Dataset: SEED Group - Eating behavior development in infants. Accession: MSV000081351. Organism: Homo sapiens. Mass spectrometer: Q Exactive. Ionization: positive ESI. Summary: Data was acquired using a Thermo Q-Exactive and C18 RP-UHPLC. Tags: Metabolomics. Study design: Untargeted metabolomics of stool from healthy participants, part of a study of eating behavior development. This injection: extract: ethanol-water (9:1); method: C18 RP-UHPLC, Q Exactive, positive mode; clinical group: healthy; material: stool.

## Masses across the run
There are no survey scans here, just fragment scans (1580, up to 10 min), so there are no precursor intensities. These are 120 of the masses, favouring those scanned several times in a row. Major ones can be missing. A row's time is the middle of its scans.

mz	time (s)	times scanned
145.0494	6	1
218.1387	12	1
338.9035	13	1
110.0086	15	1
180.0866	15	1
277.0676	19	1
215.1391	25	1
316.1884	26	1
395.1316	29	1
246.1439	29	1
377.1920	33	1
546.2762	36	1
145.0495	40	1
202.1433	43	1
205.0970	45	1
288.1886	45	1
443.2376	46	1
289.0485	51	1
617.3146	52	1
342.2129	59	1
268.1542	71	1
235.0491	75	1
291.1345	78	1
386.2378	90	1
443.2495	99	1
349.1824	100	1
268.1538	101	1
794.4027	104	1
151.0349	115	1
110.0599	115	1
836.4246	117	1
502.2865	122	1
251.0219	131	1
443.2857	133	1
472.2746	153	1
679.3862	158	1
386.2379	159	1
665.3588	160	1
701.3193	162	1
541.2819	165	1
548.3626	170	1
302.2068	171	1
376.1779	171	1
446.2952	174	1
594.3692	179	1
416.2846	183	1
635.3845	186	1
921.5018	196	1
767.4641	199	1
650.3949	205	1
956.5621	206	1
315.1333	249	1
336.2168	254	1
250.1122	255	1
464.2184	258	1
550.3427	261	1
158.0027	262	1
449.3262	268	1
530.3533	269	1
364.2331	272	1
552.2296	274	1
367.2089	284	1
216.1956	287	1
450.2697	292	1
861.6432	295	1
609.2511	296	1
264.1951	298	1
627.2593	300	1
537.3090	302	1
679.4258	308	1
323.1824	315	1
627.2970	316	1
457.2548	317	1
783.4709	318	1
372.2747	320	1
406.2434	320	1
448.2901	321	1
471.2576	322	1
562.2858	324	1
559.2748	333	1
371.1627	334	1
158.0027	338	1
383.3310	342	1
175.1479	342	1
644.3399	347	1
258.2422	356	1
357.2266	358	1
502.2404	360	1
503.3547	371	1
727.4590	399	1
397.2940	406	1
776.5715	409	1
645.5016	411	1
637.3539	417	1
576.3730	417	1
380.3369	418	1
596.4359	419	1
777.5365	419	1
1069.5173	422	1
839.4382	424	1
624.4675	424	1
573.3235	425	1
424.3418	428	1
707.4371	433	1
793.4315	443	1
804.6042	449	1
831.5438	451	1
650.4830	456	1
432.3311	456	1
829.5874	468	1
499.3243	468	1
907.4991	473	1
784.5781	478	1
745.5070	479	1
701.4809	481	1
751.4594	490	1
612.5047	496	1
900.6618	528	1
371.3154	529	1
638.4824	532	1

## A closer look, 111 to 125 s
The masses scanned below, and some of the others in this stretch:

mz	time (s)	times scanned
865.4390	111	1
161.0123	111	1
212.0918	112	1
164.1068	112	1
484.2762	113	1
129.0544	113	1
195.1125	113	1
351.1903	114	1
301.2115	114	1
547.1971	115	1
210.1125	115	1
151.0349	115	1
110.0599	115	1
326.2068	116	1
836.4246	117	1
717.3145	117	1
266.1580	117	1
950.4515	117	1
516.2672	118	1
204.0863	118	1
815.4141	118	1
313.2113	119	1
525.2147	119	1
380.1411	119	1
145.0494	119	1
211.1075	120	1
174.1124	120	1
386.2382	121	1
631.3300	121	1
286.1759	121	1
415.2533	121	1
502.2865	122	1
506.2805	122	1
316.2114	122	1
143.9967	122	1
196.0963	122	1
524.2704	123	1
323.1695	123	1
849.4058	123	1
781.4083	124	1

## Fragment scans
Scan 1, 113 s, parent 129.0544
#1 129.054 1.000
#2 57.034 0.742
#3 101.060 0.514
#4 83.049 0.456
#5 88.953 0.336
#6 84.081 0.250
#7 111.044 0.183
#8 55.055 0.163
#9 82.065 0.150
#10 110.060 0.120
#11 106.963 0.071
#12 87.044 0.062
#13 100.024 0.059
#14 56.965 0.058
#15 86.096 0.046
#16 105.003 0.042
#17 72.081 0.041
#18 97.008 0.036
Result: Neutral losses: H2O to 111.044, CO to 101.060, CH2O2 to 83.049, C2H2O3 to 55.055. By mass alone: 111.044 C6H7O2+, 101.060 C5H9O2+, 87.044 C4H7O2+, 83.049 C5H7O+, 57.034 C3H5O+, 55.055 C4H7+. Formula: undetermined. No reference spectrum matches.

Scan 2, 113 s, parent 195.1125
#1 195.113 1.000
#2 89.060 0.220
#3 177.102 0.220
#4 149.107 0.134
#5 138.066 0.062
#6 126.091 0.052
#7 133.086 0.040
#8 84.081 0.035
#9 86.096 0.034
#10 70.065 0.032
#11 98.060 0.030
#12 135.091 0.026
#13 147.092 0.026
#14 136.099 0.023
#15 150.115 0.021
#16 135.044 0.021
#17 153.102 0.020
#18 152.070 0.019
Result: Ion formula C10H15N2O2+; adduct and structure open. Confidence 0.99.
Peak assignments: 70.065: C4H8N+ | 84.081: C5H10N+ | 86.096: C5H12N+ | 98.060: C5H8NO+ (C5H7NO lost) | 126.091: C7H12NO+ (C3H3NO lost) | 135.044: C8H7O2+ (C2H8N2 lost) | 135.091: C8H11N2+ (C2H4O2 lost) | 136.099: C8H12N2+• | 147.092: C9H11N2+ (CH4O2 lost) | 149.107: C9H13N2+ (CH2O2 lost) | 152.070: C8H10NO2+ (C2H5N lost) | 153.102: C8H13N2O+ (C2H2O lost) | 177.102: C10H13N2O+ (H2O lost) | 195.113: C10H15N2O2+ (precursor)

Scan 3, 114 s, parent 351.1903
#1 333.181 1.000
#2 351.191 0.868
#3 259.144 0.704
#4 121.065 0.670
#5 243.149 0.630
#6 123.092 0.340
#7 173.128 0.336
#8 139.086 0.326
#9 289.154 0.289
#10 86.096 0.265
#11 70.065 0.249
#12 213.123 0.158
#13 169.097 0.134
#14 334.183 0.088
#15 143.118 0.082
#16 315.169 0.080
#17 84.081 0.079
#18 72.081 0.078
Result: Best ion formula, uncertain: C18H27N2O5+. Confidence 0.78.
Peak assignments: 70.065: C4H8N+ | 72.081: C4H10N+ | 84.081: C5H10N+ | 86.096: C5H12N+ | 121.065: C8H9O+ | 123.092: C7H11N2+ | 139.086: C7H11N2O+ | 143.118: C7H15N2O+ | 169.097: C8H13N2O2+ | 173.128: C8H17N2O2+ | 213.123: C10H17N2O3+ | 243.149: C15H19N2O+ | 259.144: C15H19N2O2+ (C3H8O3 lost) | 289.154: C16H21N2O3+ (C2H6O2 lost) | 315.169: C18H23N2O3+ (2 H2O lost) | 333.181: C18H25N2O4+ (H2O lost) | 351.191: C18H27N2O5+ (precursor)

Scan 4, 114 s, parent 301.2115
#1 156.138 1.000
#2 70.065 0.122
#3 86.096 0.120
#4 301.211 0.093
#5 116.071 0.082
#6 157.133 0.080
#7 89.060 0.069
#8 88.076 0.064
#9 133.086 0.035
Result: Ion C15H29N2O4+; neutral C15H28N2O4, RDBE 3; structure open.
Peak assignments: 70.065: C4H8N+ | 86.096: C5H12N+ | 88.076: C4H10NO+ | 116.071: C5H10NO2+ | 156.138: C9H18NO+ | 157.133: C8H17N2O+ | 301.211: C15H29N2O4+ (precursor)

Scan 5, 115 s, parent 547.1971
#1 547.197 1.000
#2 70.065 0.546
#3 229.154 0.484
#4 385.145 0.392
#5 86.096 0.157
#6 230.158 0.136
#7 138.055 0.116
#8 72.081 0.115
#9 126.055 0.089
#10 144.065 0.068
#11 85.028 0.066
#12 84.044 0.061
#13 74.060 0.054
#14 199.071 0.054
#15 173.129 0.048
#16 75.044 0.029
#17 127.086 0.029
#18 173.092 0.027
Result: Best ion formula, uncertain: C25H27N10O3S+. Confidence 0.60.
Peak assignments: 70.065: C4H8N+ | 72.081: C4H10N+ | 74.060: C3H8NO+ | 75.044: C3H7O2+ | 84.044: C4H6NO+ | 85.028: C4H5O2+ | 86.096: C5H12N+ | 126.055: C6H8NO2+ | 127.086: C6H11N2O+ | 138.055: C7H8NO2+ | 144.065: C6H10NO3+ | 173.092: C7H13N2O3+ | 173.129: C8H17N2O2+ | 385.145: C18H21N6O2S+ | 547.197: C25H27N10O3S+ (precursor)

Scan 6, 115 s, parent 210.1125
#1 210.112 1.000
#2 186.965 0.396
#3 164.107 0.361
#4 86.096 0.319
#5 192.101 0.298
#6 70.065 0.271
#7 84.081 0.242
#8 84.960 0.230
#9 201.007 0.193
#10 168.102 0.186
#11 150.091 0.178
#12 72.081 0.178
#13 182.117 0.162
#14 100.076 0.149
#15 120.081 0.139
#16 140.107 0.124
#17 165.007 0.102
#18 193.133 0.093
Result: Ion formula C11H16NO3+; adduct and structure open. Confidence 0.92.
Peak assignments: 70.065: C4H8N+ | 72.081: C4H10N+ | 84.081: C5H10N+ | 86.096: C5H12N+ | 100.076: C5H10NO+ | 120.081: C8H10N+ (C3H6O3 lost) | 140.107: C8H14NO+ (C3H2O2 lost) | 150.091: C9H12NO+ (C2H4O2 lost) | 164.107: C10H14NO+ (CH2O2 lost) | 168.102: C9H14NO2+ (C2H2O lost) | 182.117: C10H16NO2+ (CO lost) | 192.101: C11H14NO2+ (H2O lost) | 210.112: C11H16NO3+ (precursor)

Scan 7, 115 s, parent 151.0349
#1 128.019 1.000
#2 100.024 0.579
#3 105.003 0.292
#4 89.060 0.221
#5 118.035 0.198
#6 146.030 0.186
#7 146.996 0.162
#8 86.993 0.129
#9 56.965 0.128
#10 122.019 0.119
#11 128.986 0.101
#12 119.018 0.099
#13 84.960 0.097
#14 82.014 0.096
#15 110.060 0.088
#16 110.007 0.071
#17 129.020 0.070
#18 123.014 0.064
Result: Reads as magnesium adduct ion (MgC5H7N2O2+). This scan alone may not settle the call. Confidence 0.77.

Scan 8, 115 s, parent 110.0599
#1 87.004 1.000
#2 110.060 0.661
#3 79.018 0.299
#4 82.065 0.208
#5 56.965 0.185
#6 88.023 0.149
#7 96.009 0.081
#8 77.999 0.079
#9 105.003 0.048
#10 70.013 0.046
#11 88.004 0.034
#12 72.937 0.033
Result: Best ion formula, uncertain: C6H8NO+. Possibly formed in the source. Some main peaks are unassigned, so the spectrum may be mixed.

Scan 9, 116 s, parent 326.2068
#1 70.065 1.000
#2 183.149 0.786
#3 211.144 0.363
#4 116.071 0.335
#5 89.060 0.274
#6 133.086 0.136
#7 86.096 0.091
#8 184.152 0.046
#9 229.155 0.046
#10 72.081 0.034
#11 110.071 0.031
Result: Ion C16H28N3O4+, likely [M+H]+ of C16H27N3O4; structure open. Confidence 0.97.
Peak assignments: 70.065: C4H8N+ | 86.096: C5H12N+ | 116.071: C5H10NO2+ | 183.149: C10H19N2O+ | 211.144: C11H19N2O2+ | 229.155: C11H21N2O3+ (C5H7NO lost)

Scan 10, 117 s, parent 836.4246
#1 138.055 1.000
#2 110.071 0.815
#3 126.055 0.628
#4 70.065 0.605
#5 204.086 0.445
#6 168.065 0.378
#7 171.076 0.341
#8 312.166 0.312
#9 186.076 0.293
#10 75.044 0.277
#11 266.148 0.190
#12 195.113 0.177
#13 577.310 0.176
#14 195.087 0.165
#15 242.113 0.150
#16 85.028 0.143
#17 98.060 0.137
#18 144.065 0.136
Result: By mass alone: 171.076 C7H11N2O3+, 168.065 C8H10NO3+, 144.065 C6H10NO3+, 138.055 C7H8NO2+, 126.055 C6H8NO2+, 110.071 C5H8N3+, 98.060 C5H8NO+, 85.028 C4H5O2+, 75.044 C3H7O2+, 70.065 C4H8N+. Commonly read as 110.071 (histidine immonium), 70.065 (proline immonium), though other structures fit. Formula: undetermined. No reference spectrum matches.

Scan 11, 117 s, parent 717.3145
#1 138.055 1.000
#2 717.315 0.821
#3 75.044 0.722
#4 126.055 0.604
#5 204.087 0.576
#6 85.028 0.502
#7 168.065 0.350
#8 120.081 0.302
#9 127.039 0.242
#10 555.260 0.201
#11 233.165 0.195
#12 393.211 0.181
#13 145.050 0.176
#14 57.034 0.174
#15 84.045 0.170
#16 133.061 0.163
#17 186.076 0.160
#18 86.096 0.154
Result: Neutral losses: C6H10O5 to 555.260, C12H20O10 to 393.211. By mass alone: 168.065 C8H10NO3+, 145.050 C6H9O4+, 138.055 C7H8NO2+, 127.039 C6H7O3+, 126.055 C6H8NO2+, 120.081 C8H10N+, 86.096 C5H12N+, 85.028 C4H5O2+, 84.045 C4H6NO+, 75.044 C3H7O2+, 57.034 C3H5O+. Commonly read as 120.081 (phenylalanine immonium), 86.096 (leucine or isoleucine immonium), 84.045 (glutamate or glutamine fragment), though other structures fit. Formula: undetermined. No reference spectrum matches.

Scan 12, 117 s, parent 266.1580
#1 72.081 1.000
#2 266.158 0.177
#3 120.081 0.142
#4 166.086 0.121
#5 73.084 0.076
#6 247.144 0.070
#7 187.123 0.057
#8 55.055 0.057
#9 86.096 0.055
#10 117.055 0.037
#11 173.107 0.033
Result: Best ion formula, uncertain: C14H21N2O3+. What was isolated is the M+1 isotope of that ion. Confidence 0.66.

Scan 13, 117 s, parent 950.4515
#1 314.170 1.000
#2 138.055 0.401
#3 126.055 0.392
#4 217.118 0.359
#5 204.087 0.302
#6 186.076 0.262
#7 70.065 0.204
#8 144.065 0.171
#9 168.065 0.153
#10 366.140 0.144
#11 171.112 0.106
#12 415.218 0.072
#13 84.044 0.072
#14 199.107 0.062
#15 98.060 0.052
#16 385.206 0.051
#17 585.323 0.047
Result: By mass alone: 144.065 C6H10NO3+, 138.055 C7H8NO2+, 126.055 C6H8NO2+, 84.044 C4H6NO+, 70.065 C4H8N+. Commonly read as 70.065 (proline immonium), though other structures fit. Formula: undetermined. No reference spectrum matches.

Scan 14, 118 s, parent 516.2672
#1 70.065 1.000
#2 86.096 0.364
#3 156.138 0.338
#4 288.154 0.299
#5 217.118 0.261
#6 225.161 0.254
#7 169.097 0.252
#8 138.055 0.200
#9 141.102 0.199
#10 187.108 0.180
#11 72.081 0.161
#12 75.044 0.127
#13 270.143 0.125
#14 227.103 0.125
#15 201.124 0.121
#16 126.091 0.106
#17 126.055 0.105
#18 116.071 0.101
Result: By mass alone: 169.097 C8H13N2O2+, 156.138 C9H18NO+, 141.102 C7H13N2O+, 138.055 C7H8NO2+, 126.091 C7H12NO+, 126.055 C6H8NO2+, 116.071 C5H10NO2+, 86.096 C5H12N+, 75.044 C3H7O2+, 72.081 C4H10N+, 70.065 C4H8N+. Commonly read as 86.096 (leucine or isoleucine immonium), 70.065 (proline immonium), though other structures fit. Formula: undetermined. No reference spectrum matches.

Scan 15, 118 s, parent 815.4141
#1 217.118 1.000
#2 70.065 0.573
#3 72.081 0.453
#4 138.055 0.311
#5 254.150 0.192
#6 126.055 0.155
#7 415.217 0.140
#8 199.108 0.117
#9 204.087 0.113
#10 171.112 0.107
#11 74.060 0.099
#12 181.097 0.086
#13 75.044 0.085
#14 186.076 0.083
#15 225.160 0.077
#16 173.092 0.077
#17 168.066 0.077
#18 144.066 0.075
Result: By mass alone: 173.092 C7H13N2O3+, 168.066 C8H10NO3+, 144.066 C6H10NO3+, 138.055 C7H8NO2+, 126.055 C6H8NO2+, 75.044 C3H7O2+, 74.060 C3H8NO+, 72.081 C4H10N+, 70.065 C4H8N+. Commonly read as 70.065 (proline immonium), though other structures fit. Formula: undetermined. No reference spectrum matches.

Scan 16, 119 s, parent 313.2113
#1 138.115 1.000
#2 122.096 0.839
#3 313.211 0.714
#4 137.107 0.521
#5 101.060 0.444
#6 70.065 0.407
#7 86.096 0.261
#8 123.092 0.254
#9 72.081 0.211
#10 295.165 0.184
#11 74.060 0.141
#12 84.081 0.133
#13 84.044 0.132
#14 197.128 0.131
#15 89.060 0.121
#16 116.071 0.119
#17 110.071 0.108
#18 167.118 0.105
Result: Best ion formula, uncertain: C16H29N2O4+. Another ion of the same compound would help confirm this. Confidence 0.56.
Peak assignments: 70.065: C4H8N+ | 72.081: C4H10N+ | 74.060: C3H8NO+ | 84.044: C4H6NO+ | 84.081: C5H10N+ | 86.096: C5H12N+ | 101.060: C5H9O2+ | 116.071: C5H10NO2+ | 122.096: C8H12N+ | 123.092: C7H11N2+ | 137.107: C8H13N2+ | 167.118: C9H15N2O+ | 197.128: C10H17N2O2+ | 313.211: C16H29N2O4+ (precursor)

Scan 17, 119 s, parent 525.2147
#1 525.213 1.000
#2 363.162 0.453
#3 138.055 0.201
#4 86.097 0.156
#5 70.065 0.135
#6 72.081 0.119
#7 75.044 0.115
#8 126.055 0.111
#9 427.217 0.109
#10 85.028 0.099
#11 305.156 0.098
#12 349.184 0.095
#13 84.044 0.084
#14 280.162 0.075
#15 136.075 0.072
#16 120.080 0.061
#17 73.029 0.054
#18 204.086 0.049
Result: Neutral losses: C6H10O5 to 363.162, C6H8O6 to 349.184. By mass alone: 138.055 C7H8NO2+, 126.055 C6H8NO2+, 120.080 C8H10N+, 86.097 C5H12N+, 85.028 C4H5O2+, 84.044 C4H6NO+, 75.044 C3H7O2+, 73.029 C3H5O2+, 72.081 C4H10N+, 70.065 C4H8N+. Commonly read as 86.097 (leucine or isoleucine immonium), 84.044 (glutamate or glutamine fragment), 70.065 (proline immonium), though other structures fit. Formula: undetermined. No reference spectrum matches.

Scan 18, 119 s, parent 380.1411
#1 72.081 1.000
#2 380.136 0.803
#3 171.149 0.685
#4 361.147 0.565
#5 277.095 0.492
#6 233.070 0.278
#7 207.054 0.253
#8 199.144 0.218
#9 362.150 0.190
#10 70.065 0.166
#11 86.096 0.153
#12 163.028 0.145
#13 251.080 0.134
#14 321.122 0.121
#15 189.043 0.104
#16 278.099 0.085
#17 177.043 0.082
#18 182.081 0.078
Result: By mass alone: 171.149 C9H19N2O+, 86.096 C5H12N+, 72.081 C4H10N+, 70.065 C4H8N+. Commonly read as 86.096 (leucine or isoleucine immonium), 70.065 (proline immonium), though other structures fit. Formula: undetermined. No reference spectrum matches.

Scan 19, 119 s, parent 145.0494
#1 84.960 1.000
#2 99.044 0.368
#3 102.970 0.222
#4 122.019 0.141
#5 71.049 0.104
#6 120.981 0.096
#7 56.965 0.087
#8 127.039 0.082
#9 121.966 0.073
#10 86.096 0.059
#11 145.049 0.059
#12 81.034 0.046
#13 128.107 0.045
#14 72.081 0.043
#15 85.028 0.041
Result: Best ion formula, uncertain: C6H9O4+. Some main peaks are unassigned, so the spectrum may be mixed.

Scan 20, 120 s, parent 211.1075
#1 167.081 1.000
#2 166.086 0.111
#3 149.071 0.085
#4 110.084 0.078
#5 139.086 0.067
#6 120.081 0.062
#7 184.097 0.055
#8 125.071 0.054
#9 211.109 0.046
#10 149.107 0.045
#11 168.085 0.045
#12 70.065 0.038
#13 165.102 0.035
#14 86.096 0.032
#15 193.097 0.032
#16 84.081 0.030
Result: Ion C10H15N2O3+, likely [M+H]+ of C10H14N2O3; structure open. Confidence 0.84.
Peak assignments: 120.081: C8H10N+ (C2H5NO3 lost) | 125.071: C6H9N2O+ (C4H6O2 lost) | 139.086: C7H11N2O+ (C3H4O2 lost) | 149.071: C8H9N2O+ (C2H6O2 lost) | 149.107: C9H13N2+ (CH2O3 lost) | 166.086: C9H12NO2+ (CH3NO lost) | 167.081: C8H11N2O2+ (C2H4O lost) | 184.097: C9H14NO3+ (HCN lost) | 211.109: C10H15N2O3+ (precursor)

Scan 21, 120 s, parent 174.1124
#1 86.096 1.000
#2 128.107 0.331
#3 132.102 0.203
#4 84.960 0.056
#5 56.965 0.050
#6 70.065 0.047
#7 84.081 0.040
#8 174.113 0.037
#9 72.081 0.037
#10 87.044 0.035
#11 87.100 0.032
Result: Ion C8H16NO3+, likely [M+H]+ of C8H15NO3; structure open. Confidence 0.98. Likely class: Carboxylic acids and derivatives.
Chance of each structure for C8H15NO3 [M+H]+: N-acetyl-l-leucine, CC(=O)NC(CC(C)C)C(=O)O: 0.15 | N-Acetyl-allo-isoleucine, CCC(C)C(NC(C)=O)C(=O)O: 0.09 | N-acetyl-d-norleucine, CCCCC(NC(C)=O)C(=O)O: 0.08 | something else: 0.68
Peak assignments: 70.065: C4H8N+ | 84.081: C5H10N+ (C3H6O3 lost) | 86.096: C5H12N+ (C3H4O3 lost) | 128.107: C7H14NO+ (CH2O2 lost) | 132.102: C6H14NO2+ (C2H2O lost) | 174.113: C8H16NO3+ (precursor)

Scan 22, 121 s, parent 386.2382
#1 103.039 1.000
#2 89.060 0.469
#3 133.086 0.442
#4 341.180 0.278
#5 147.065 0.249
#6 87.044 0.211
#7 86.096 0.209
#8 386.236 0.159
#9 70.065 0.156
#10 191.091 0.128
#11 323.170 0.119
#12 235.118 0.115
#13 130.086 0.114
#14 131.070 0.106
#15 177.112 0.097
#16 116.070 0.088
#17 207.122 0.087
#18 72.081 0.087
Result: Ion formula C16H36NO9+; adduct and structure open. Confidence 0.98.
Peak assignments: 87.044: C4H7O2+ | 89.060: C4H9O2+ | 103.039: C4H7O3+ | 131.070: C6H11O3+ | 147.065: C6H11O4+ | 177.112: C8H17O4+ | 191.091: C8H15O5+ | 207.122: C9H19O5+ | 323.170: C14H27O8+ | 341.180: C14H29O9+ (C2H7N lost) | 386.236: C16H36NO9+ (precursor)

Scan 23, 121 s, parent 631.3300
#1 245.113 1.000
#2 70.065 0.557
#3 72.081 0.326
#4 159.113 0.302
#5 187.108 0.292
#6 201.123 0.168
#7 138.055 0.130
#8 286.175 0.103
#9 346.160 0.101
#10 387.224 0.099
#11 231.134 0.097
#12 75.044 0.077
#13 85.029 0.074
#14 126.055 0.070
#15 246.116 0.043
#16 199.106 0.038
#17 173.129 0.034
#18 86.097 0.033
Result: Ion C27H47N6O11+, likely [M+H]+ of C27H46N6O11; structure open. Confidence 0.97.
Peak assignments: 70.065: C4H8N+ | 72.081: C4H10N+ | 75.044: C3H7O2+ | 85.029: C4H5O2+ | 126.055: C6H8NO2+ | 138.055: C7H8NO2+ | 159.113: C7H15N2O2+ | 187.108: C8H15N2O3+ | 201.123: C9H17N2O3+ | 231.134: C10H19N2O4+ | 245.113: C10H17N2O5+

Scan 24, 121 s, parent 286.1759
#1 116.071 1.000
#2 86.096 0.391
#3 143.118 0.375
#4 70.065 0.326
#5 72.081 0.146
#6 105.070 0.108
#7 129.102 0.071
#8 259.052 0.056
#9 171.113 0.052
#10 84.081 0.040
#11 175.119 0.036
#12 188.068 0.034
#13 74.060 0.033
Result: Ion formula C13H24N3O4+; adduct and structure open. Confidence 1.00. Likely class: Carboxylic acids and derivatives.
Peak assignments: 70.065: C4H8N+ | 72.081: C4H10N+ | 86.096: C5H12N+ | 105.070: C8H9+ | 116.071: C5H10NO2+ | 129.102: C6H13N2O+ | 143.118: C7H15N2O+ | 171.113: C8H15N2O2+

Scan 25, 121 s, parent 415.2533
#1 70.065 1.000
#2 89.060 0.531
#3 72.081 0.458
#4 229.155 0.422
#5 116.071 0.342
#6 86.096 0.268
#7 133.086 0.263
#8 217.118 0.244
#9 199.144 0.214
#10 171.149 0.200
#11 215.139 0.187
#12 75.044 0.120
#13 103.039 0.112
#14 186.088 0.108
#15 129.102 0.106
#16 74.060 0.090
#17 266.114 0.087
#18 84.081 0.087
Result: Best ion formula, uncertain: C19H35N4O6+. Confidence 0.61.
Peak assignments: 70.065: C4H8N+ | 72.081: C4H10N+ | 74.060: C3H8NO+ | 75.044: C3H7O2+ | 84.081: C5H10N+ | 86.096: C5H12N+ | 89.060: C4H9O2+ | 103.039: C4H7O3+ | 116.071: C5H10NO2+ | 129.102: C6H13N2O+ | 171.149: C9H19N2O+ | 186.088: C7H12N3O3+ | 199.144: C10H19N2O2+ | 215.139: C10H19N2O3+ | 217.118: C9H17N2O4+ | 229.155: C11H21N2O3+

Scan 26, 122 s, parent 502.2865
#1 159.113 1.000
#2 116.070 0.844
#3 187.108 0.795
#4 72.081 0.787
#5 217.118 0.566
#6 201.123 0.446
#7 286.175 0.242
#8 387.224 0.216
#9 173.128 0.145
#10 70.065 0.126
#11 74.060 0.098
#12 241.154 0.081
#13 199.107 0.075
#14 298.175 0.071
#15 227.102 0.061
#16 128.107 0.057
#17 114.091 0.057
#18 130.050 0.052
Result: [M+H]+ of C22H39N5O8; a weak lead is CC(C)C(NC(=O)C(N)CO)C(=O)NC(C(=O)NC(C(=O)N1CCCC1C(=O)O)C(C)O)C(C)C or something close to it. Confidence 0.51. Likely class: Carboxylic acids and derivatives.
Chance of each structure for C22H39N5O8 [M+H]+: CC(C)C(NC(=O)C(N)CO)C(=O)NC(C(=O)NC(C(=O)N1CCCC1C(=O)O)C(C)O)C(C)C: 0.16 | something else: 0.84
Peak assignments: 70.065: C4H8N+ | 72.081: C4H10N+ | 74.060: C3H8NO+ | 114.091: C6H12NO+ | 116.070: C5H10NO2+ | 128.107: C7H14NO+ | 130.050: C5H8NO3+ | 159.113: C7H15N2O2+ | 173.128: C8H17N2O2+ | 187.108: C8H15N2O3+ | 199.107: C9H15N2O3+ | 201.123: C9H17N2O3+ | 217.118: C9H17N2O4+ | 227.102: C10H15N2O4+ | 241.154: C12H21N2O3+ | 286.175: C13H24N3O4+ | 298.175: C14H24N3O4+ | 387.224: C17H31N4O6+

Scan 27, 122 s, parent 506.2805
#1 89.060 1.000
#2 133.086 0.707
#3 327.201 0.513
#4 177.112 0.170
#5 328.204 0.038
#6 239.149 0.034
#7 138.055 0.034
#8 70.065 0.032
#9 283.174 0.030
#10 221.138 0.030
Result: Ion C20H44NO13+, likely [M+NH4]+ of C20H40O13; structure open. Confidence 0.96. Likely class: Organooxygen compounds.
Chance of each structure for C20H40O13 [M+NH4]+: OCCOCCOCCOCCOCCOCCOCCOC1OC(CO)C(O)C(O)C1O (in silico): 0.20 | something else: 0.80
Peak assignments: 89.060: C4H9O2+ | 177.112: C8H17O4+ | 327.201: C14H31O8+

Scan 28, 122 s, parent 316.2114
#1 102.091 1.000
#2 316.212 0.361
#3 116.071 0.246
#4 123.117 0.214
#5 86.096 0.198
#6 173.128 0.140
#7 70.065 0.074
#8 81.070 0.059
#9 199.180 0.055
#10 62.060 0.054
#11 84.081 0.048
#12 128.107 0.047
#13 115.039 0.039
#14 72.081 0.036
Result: Ion C16H30NO5+, likely [M+H]+ of C16H29NO5; structure open. This scan alone may not settle the call. Confidence 0.90.
Chance of each structure for C16H29NO5 [M+H]+: COC(=O)CCC(=O)OCCN1C(C)(C)CC(O)CC1(C)C: 0.40 | C=C(CC(=O)OC)OOCCN1C(C)(C)CC(O)CC1(C)C: 0.05 | COC(=O)CCC(=O)OCCN1C(C)(C)CCC(O)C1(C)C: 0.03 | something else: 0.52
Peak assignments: 62.060: C2H8NO+ | 70.065: C4H8N+ | 81.070: C6H9+ | 84.081: C5H10N+ | 86.096: C5H12N+ | 102.091: C5H12NO+ | 116.071: C5H10NO2+ | 123.117: C9H15+ | 128.107: C7H14NO+ | 316.212: C16H30NO5+ (precursor)

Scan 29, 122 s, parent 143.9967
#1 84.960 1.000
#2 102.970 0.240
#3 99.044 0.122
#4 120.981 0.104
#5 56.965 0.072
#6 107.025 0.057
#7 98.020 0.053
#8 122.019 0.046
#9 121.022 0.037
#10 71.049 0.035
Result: Reads as inorganic or metal-containing ion. This scan alone may not settle the call. Confidence 0.78.

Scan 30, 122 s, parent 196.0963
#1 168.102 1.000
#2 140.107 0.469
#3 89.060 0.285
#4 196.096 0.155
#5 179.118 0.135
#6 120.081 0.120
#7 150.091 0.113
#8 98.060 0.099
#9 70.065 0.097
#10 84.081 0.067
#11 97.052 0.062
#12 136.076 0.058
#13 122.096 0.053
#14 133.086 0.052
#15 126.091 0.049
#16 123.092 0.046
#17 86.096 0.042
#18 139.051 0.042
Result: Ion C10H14NO3+, likely [M+H]+ of C10H13NO3; structure open. Confidence 0.72.
Peak assignments: 70.065: C4H8N+ | 84.081: C5H10N+ | 89.060: C4H9O2+ | 98.060: C5H8NO+ (C5H6O2 lost) | 120.081: C8H10N+ (C2H4O3 lost) | 122.096: C8H12N+ (C2H2O3 lost) | 126.091: C7H12NO+ (C3H2O2 lost) | 136.076: C8H10NO+ (C2H4O2 lost) | 140.107: C8H14NO+ (C2O2 lost) | 150.091: C9H12NO+ (CH2O2 lost) | 168.102: C9H14NO2+ (CO lost) | 196.096: C10H14NO3+ (precursor)

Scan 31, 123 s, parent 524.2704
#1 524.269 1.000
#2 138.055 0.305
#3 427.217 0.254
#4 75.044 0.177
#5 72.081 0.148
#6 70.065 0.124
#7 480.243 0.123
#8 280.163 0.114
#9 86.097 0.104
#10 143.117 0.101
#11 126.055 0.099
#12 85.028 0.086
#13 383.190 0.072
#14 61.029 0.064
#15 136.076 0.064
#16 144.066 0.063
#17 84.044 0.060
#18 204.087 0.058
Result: Appears at about the same time as scan 26, and the two masses fit one molecule, C22H39N5O8, as [M+H]+ there and [M+Na]+ here. From this scan alone: By mass alone: 144.066 C6H10NO3+, 138.055 C7H8NO2+, 136.076 C8H10NO+, 86.097 C5H12N+, 85.028 C4H5O2+, 84.044 C4H6NO+, 75.044 C3H7O2+, 72.081 C4H10N+, 70.065 C4H8N+, 61.029 C2H5O2+. Commonly read as 136.076 (tyrosine immonium), 86.097 (leucine or isoleucine immonium), 84.044 (glutamate or glutamine fragment), though other structures fit. Formula: undetermined. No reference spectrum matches.

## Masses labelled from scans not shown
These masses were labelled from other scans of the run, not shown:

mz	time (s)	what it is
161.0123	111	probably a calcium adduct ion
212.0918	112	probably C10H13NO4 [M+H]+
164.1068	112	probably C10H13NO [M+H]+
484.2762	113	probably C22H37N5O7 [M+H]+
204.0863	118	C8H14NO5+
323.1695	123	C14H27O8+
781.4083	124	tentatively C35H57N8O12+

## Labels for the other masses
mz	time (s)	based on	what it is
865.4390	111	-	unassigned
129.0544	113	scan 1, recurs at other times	unassigned (perhaps background, or a peak's tail)
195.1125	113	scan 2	C10H15N2O2+
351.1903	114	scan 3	tentatively C18H27N2O5+
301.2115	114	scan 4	C15H29N2O4+
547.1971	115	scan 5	tentatively C25H27N10O3S+
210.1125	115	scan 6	C11H16NO3+
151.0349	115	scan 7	probably a magnesium adduct ion
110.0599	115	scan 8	tentatively C6H8NO+ (the spectrum may be mixed)
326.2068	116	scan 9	probably C16H27N3O4 [M+H]+
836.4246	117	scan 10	unassigned
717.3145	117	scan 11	unassigned
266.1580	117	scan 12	perhaps an isotope peak of C14H21N2O3+
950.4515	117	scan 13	unassigned
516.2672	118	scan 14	unassigned
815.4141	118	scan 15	unassigned
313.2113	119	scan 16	tentatively C16H29N2O4+
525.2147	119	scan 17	unassigned
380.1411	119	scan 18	unassigned
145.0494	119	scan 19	tentatively C6H9O4+ (the spectrum may be mixed)
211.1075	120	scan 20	probably C10H14N2O3 [M+H]+
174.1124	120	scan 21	probably C8H15NO3 [M+H]+
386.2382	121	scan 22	C16H36NO9+
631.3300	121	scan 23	probably C27H46N6O11 [M+H]+
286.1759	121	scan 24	C13H24N3O4+
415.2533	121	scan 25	tentatively C19H35N4O6+
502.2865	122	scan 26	tentatively CC(C)C(NC(=O)C(N)CO)C(=O)NC(C(=O)NC(C(=O)N1CCCC1C(=O)O)C(C)O)C(C)C or an isomer, C22H39N5O8 [M+H]+
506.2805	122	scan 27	probably C20H40O13 [M+NH4]+, in a PEG-type series, so probably a contaminant
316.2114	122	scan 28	probably C16H29NO5 [M+H]+
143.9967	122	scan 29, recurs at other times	probably an inorganic or metal-containing ion (perhaps background, or a peak's tail)
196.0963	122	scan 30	probably C10H13NO3 [M+H]+
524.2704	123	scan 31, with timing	probably [M+Na]+ of the molecule that gives 502.2865 (C22H39N5O8)
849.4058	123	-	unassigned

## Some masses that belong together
- At 122 s, 2 masses probably come from one molecule, tentatively CC(C)C(NC(=O)C(N)CO)C(=O)NC(C(=O)NC(C(=O)N1CCCC1C(=O)O)C(C)O)C(C)C or an isomer (C22H39N5O8): 502.2865 [M+H]+ and 524.2704 [M+Na]+.